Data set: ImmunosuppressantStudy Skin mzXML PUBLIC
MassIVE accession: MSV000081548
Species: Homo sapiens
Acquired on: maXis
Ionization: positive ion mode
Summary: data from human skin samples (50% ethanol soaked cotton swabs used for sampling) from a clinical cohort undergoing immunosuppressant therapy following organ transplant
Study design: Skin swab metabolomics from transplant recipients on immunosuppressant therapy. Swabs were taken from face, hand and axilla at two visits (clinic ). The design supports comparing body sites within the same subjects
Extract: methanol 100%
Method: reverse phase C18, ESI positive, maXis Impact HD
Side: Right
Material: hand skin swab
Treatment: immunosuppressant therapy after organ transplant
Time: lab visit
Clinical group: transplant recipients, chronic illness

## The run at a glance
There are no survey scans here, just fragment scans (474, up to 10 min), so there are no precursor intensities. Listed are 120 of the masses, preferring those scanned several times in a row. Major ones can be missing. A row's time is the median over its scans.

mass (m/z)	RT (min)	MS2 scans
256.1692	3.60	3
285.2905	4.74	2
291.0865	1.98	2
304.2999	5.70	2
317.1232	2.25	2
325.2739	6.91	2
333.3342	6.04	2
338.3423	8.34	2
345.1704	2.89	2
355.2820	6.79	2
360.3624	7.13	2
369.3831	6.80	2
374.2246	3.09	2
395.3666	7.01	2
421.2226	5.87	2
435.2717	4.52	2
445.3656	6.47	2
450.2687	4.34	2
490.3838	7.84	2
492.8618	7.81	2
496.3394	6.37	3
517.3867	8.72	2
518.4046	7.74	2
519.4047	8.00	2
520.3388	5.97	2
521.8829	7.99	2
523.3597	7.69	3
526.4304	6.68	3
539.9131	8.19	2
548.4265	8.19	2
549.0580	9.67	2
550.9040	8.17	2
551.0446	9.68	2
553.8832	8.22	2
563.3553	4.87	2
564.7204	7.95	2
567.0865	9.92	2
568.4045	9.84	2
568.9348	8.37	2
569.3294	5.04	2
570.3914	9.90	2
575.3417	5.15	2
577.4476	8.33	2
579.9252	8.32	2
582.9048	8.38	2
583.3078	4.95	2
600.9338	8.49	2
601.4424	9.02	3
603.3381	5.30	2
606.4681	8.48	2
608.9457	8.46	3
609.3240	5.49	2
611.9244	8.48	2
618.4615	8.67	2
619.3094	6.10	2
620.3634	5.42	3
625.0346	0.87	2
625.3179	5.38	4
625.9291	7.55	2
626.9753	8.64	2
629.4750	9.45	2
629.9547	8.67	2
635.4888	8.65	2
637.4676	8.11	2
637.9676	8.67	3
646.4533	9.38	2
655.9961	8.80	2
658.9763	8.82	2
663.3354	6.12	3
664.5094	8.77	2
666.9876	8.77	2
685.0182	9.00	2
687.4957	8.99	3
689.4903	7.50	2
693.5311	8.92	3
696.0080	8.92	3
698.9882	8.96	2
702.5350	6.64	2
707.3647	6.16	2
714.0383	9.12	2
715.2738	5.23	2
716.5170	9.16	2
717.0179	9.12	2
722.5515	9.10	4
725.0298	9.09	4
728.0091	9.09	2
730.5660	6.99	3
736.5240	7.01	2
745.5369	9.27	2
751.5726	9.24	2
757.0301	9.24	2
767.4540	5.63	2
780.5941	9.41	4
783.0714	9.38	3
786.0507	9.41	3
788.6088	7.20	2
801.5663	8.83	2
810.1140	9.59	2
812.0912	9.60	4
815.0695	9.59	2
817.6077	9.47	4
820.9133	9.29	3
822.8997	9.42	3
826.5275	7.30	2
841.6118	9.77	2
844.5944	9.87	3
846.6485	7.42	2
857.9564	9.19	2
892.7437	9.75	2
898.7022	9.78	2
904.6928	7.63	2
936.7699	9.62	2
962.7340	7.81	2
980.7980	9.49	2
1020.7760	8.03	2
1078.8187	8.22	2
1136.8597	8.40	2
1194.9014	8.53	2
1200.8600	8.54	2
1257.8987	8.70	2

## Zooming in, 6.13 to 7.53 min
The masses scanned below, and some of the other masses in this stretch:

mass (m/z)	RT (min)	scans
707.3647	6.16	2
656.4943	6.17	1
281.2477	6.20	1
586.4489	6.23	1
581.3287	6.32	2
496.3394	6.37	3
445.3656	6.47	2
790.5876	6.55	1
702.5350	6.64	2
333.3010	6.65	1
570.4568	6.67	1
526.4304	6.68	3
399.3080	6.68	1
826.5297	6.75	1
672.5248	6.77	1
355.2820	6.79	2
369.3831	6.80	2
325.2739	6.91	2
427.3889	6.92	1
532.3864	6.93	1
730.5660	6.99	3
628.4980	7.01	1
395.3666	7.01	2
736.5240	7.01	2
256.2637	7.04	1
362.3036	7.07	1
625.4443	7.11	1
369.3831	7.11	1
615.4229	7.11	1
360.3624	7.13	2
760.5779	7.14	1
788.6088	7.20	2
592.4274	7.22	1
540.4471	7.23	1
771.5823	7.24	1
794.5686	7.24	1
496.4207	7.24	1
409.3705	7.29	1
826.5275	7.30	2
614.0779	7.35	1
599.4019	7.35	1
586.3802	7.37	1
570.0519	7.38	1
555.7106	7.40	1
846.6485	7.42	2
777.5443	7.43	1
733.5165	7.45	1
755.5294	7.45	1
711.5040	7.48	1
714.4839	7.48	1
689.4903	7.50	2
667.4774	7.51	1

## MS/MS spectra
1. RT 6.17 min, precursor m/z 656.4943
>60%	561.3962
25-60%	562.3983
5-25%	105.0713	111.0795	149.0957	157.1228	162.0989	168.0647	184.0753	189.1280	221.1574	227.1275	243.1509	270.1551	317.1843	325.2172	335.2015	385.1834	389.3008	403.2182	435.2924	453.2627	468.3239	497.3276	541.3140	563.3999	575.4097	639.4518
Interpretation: Best ion formula, uncertain: C33H70NO11+. This ion alone may not settle the call.

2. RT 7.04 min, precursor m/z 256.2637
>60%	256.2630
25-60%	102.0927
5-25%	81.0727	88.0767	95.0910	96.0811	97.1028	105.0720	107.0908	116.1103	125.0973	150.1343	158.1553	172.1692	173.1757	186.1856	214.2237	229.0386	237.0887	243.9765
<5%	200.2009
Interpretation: Best ion formula, uncertain: C16H34NO+. A better scan would help confirm this.

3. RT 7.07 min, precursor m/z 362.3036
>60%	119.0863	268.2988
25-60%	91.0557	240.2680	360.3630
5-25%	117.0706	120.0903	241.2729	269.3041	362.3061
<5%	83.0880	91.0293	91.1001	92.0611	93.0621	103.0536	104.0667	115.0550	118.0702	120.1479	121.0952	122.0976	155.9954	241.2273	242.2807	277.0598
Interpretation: Best ion formula, uncertain: C23H40NO2+.

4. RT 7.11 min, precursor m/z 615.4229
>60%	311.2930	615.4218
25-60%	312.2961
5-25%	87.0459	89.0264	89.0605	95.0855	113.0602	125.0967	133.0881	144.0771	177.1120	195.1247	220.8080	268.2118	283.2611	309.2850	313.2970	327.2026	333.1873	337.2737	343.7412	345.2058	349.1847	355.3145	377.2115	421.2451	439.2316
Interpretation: Small ions: 125.0967 C8H13O+, 113.0602 C6H9O2+, 95.0855 C7H11+, 89.0605 C4H9O2+. No confident formula. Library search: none.

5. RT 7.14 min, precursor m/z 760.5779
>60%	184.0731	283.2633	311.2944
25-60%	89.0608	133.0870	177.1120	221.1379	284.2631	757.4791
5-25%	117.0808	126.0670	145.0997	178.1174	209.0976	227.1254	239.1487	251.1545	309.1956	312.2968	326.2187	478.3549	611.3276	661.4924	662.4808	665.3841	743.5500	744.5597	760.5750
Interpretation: Mass differences fit NH3 to 743.5500. Small ions: 133.0870 C6H13O3+, 89.0608 C4H9O2+. No confident formula. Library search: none.

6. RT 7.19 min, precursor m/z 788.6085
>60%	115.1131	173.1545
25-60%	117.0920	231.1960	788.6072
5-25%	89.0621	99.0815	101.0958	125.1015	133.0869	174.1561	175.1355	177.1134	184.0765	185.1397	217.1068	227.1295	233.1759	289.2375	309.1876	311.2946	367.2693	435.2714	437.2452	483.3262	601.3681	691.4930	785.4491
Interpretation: Best ion formula, uncertain: C40H86NO13+. Estimated probability 0.56.
Possible structures for C40H82O13 [M+NH4]+ (probability):
CCCCOCC(C)OCC(C)OCC(C)OCC(C)OCC(C)OCC(C)OCC(C)OCC(C)OCC(C)OCC(C)OCC(C)OCC(C)O: 0.07
CCCCCCCCCCCCCCCCOCCOCCOCCOCCOCCOCCOCCOCCOCCOCCOCCOCCO: 0.07
CCCCOCCCOCCCOCCCOCCCOCCCOCCCOCCCOCCCOCCCOCCCOCCCOCCCO: 0.04
not listed: 0.82
Peak formulas, by exact mass:
99.0815 C6H11O+
101.0958 C6H13O+
117.0920 C6H13O2+
133.0869 C6H13O3+
173.1545 C10H21O2+
184.0765 C12H10NO+
217.1068 C10H17O5+
227.1295 C15H17NO+•
231.1960 C13H27O3+
233.1759 C12H25O4+
289.2375 C16H33O4+
311.2946 C20H39O2+
367.2693 C18H39O7+
788.6072 precursor

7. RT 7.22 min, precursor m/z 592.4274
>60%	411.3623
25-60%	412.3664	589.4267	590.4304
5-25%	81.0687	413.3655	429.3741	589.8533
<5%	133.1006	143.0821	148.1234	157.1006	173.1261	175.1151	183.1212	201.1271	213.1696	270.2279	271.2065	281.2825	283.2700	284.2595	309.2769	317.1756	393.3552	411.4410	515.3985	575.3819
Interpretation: Best ion formula, uncertain: C35H59O7+. What was isolated is the M+1 isotope of that ion.

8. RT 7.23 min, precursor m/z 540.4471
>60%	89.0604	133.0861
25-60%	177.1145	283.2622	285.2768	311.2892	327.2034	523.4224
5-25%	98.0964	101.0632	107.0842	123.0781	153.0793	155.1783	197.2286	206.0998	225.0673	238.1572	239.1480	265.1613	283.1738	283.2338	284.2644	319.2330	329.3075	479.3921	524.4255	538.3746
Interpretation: Best ion formula, uncertain: C28H62NO8+. Estimated probability 0.79. Class: Organooxygen compounds.
Peak formulas, by exact mass:
153.0793 C8H11NO2+•
238.1572 C14H22O3+•
239.1480 C10H23O6+
283.1738 C12H27O7+
283.2622 C18H35O2+
327.2034 C14H31O8+
479.3921 C26H55O7+ (loss of C2H7NO)
523.4224 C28H59O8+ (loss of NH3)

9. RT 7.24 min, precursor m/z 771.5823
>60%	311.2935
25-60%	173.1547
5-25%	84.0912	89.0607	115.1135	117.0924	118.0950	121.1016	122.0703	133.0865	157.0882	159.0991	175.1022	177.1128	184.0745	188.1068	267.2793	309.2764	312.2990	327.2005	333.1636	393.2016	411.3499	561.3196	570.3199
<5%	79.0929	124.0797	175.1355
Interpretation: Best ion formula, uncertain: C40H83O13+. Estimated probability 0.58.
Possible structures for C40H82O13 [M+H]+ (probability):
CCCCCCCCCCCCCCCCOCCOCCOCCOCCOCCOCCOCCOCCOCCOCCOCCOCCO: 0.22
CCCCOCCCOCCCOCCCOCCCOCCCOCCCOCCCOCCCOCCCOCCCOCCCOCCCO: 0.05
not listed: 0.73
Peak formulas, by exact mass:
89.0607 C4H9O2+
121.1016 C9H13+
133.0865 C6H13O3+
173.1547 C10H21O2+
177.1128 C8H17O4+
311.2935 C20H39O2+
327.2005 C14H31O8+

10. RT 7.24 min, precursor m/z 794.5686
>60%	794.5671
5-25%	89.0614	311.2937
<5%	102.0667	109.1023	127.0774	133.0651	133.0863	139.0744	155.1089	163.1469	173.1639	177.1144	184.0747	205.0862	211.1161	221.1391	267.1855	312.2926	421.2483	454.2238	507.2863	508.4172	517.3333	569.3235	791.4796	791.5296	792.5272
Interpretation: Best ion formula, uncertain: C45H81NO8P+. Estimated probability 0.56.
Peak formulas, by exact mass:
133.0651 C9H9O+
139.0744 C8H11O2+
184.0747 C12H10NO+
205.0862 C12H13O3+
311.2937 C20H39O2+
421.2483 C24H38O4P+
507.2863 C28H44O6P+
508.4172 C34H54NO2+
517.3333 C30H48NO4P+•
569.3235 C30H50O8P+
794.5671 precursor

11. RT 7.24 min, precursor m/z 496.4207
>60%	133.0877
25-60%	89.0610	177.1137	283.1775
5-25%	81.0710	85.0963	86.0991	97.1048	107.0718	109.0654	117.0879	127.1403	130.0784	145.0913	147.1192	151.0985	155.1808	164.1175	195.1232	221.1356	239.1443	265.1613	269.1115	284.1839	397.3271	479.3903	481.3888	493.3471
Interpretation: Best ion formula, uncertain: C26H58NO7+. A better scan would help confirm this.

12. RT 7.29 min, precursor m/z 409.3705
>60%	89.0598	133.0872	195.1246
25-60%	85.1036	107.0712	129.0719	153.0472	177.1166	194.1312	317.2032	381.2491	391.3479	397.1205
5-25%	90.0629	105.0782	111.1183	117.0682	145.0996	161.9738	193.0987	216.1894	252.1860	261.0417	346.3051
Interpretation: Small ions: 107.0712 C4H11O3+, 89.0598 C4H9O2+. No confident formula. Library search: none.

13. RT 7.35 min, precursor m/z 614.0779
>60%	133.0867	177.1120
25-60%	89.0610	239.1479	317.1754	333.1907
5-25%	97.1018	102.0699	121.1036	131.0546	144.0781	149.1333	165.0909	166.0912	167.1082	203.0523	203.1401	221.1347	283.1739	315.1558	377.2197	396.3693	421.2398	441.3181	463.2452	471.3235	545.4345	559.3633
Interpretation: Small ions: 149.1333 C11H17+, 133.0867 C6H13O3+, 97.1018 C7H13+. No confident formula. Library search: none.

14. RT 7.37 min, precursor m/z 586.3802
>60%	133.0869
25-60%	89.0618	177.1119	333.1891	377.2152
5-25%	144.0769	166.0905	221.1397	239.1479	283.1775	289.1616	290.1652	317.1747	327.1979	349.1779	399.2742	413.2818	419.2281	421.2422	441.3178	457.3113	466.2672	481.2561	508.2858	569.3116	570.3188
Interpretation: Best ion formula, uncertain: C27H56NO12+. The call may need more than this one scan.

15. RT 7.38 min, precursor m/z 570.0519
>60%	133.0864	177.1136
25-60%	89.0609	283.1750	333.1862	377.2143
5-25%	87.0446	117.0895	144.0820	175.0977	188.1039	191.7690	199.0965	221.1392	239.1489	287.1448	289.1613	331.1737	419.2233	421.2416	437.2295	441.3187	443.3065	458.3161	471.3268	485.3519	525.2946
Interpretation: Small ions: 133.0864 C6H13O3+, 87.0446 C4H7O2+. No confident formula. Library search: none.

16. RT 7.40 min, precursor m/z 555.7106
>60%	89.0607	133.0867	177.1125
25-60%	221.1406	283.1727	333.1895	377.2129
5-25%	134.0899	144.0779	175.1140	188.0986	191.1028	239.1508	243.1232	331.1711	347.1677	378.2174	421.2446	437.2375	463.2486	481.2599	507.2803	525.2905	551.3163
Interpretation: Small ions: 133.0867 C6H13O3+, 89.0607 C4H9O2+. No confident formula. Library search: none.

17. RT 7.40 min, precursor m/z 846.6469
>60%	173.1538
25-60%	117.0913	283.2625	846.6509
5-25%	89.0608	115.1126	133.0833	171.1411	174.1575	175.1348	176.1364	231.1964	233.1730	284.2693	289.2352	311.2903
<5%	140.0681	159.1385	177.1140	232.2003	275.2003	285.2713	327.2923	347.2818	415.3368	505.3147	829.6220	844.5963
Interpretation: Best ion formula, uncertain: C43H92NO14+. Estimated probability 0.70. Class: Organooxygen compounds.
Possible structures for C43H88O14 [M+NH4]+ (probability):
CCCCOC(C)COC(C)COC(C)COC(C)COC(C)COC(C)COC(C)COC(C)COC(C)COC(C)COC(C)COC(C)COC(C)CO: 0.26
CCCCOCC(C)OCC(C)OCC(C)OCC(C)OCC(C)OCC(C)OCC(C)OCC(C)OCC(C)OCC(C)OCC(C)OCC(C)OCC(C)O (in silico): 0.09
not listed: 0.65
Peak formulas, by exact mass:
115.1126 C7H15O+
117.0913 C6H13O2+
173.1538 C10H21O2+
175.1348 C12H17N+•
231.1964 C13H27O3+
283.2625 C18H35O2+
415.3368 C31H43+
846.6509 precursor

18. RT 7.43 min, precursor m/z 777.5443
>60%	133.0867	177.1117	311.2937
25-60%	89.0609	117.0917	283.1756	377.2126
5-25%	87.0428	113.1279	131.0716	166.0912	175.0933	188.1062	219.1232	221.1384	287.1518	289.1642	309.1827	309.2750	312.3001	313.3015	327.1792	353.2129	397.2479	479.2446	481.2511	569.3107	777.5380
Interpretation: Best ion formula, uncertain: C45H78O8P+. This ion alone may not settle the call. Estimated probability 0.51.
Peak formulas, by exact mass:
117.0917 C6H13O2+
219.1232 C10H19O5+
309.1827 C14H30O5P+
311.2937 C20H39O2+
353.2129 C23H29O3+
377.2126 C25H29O3+
397.2479 C22H38O4P+
777.5380 precursor

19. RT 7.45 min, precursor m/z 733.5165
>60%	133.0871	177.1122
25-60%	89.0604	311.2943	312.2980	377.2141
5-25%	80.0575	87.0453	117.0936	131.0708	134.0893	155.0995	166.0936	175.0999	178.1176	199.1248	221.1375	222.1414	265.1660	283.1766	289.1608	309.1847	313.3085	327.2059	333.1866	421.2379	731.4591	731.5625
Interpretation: Small ions: 131.0708 C6H11O3+, 89.0604 C4H9O2+. No confident formula. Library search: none.

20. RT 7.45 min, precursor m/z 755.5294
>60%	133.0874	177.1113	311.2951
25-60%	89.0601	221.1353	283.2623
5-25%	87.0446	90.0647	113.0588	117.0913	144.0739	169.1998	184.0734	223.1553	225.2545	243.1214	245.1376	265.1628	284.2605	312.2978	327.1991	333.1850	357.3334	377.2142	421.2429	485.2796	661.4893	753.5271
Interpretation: Best ion formula, uncertain: C42H75O11+. Estimated probability 0.53.
Peak formulas, by exact mass:
87.0446 C4H7O2+
113.0588 C6H9O2+
117.0913 C6H13O2+
223.1553 C10H23O5+
243.1214 C12H19O5+
245.1376 C12H21O5+
283.2623 C18H35O2+
311.2951 C20H39O2+
333.1850 C23H25O2+
421.2429 C20H37O9+
661.4893 C36H69O10+ (loss of C6H6O)

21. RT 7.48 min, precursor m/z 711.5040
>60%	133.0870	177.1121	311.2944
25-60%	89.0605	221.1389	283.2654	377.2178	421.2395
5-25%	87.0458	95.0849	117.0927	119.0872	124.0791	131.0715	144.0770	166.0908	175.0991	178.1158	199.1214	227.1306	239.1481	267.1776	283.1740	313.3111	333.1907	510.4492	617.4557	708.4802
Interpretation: Small ions: 133.0870 C6H13O3+, 95.0849 C7H11+, 89.0605 C4H9O2+. No confident formula. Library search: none.

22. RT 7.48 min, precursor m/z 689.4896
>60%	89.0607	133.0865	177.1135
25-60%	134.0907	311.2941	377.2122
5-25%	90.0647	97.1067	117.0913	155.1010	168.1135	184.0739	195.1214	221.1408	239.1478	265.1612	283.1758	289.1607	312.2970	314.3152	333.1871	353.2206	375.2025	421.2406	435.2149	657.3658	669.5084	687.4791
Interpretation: Small ions: 133.0865 C6H13O3+, 89.0607 C4H9O2+. No confident formula. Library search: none.

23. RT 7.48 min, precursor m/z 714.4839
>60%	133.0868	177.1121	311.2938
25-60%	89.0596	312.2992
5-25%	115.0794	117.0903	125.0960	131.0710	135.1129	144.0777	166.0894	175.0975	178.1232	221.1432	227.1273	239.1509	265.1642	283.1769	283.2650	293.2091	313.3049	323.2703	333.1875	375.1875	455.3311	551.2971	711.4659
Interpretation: Small ions: 133.0868 C6H13O3+, 131.0710 C6H11O3+, 89.0596 C4H9O2+. No confident formula. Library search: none.

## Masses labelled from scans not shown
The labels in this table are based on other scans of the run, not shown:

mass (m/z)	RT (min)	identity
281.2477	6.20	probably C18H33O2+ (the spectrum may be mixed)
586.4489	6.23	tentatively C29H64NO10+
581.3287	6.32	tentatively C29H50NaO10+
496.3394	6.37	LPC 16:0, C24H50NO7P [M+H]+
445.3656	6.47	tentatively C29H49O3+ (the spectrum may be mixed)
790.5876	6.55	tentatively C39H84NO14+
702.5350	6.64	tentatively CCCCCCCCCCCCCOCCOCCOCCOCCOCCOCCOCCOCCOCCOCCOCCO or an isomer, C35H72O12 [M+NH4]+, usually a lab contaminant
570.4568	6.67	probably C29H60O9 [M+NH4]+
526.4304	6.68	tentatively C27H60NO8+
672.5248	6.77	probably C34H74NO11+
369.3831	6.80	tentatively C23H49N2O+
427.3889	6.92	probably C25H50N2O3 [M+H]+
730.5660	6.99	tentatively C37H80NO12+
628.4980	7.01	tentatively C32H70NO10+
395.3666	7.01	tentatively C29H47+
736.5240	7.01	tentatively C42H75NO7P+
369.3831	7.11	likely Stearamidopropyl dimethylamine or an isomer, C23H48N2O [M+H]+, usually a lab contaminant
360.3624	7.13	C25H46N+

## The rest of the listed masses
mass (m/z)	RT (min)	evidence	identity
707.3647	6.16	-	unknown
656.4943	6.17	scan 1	tentatively C33H70NO11+
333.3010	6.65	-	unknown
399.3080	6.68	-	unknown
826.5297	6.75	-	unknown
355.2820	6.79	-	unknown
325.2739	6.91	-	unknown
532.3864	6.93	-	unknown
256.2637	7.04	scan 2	tentatively C16H34NO+
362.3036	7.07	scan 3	tentatively C23H40NO2+
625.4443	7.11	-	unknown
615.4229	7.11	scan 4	unknown
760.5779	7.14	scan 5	unknown
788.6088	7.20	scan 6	tentatively C40H86NO13+
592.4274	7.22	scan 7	perhaps an isotope peak of C35H59O7+
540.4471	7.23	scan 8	tentatively C28H62NO8+
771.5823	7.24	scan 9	tentatively C40H83O13+
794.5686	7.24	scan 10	tentatively C45H81NO8P+
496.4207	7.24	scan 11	tentatively C26H58NO7+
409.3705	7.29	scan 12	unknown
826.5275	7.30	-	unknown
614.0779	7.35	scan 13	unknown
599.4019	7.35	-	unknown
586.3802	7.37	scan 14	tentatively C27H56NO12+
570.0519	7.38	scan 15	unknown
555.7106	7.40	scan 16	unknown
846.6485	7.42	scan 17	tentatively C43H92NO14+
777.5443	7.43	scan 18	tentatively C45H78O8P+, in a PEG-type series, so probably a contaminant
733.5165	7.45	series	probably an ethoxylated polymer, in a series with steps of C2H4O
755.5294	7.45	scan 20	tentatively C42H75O11+, in a PEG-type series, so probably a contaminant
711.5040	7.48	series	probably an ethoxylated polymer, in a series with steps of C2H4O
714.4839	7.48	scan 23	unknown
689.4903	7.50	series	probably an ethoxylated polymer, in a series with steps of C2H4O
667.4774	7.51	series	probably an ethoxylated polymer, in a series with steps of C2H4O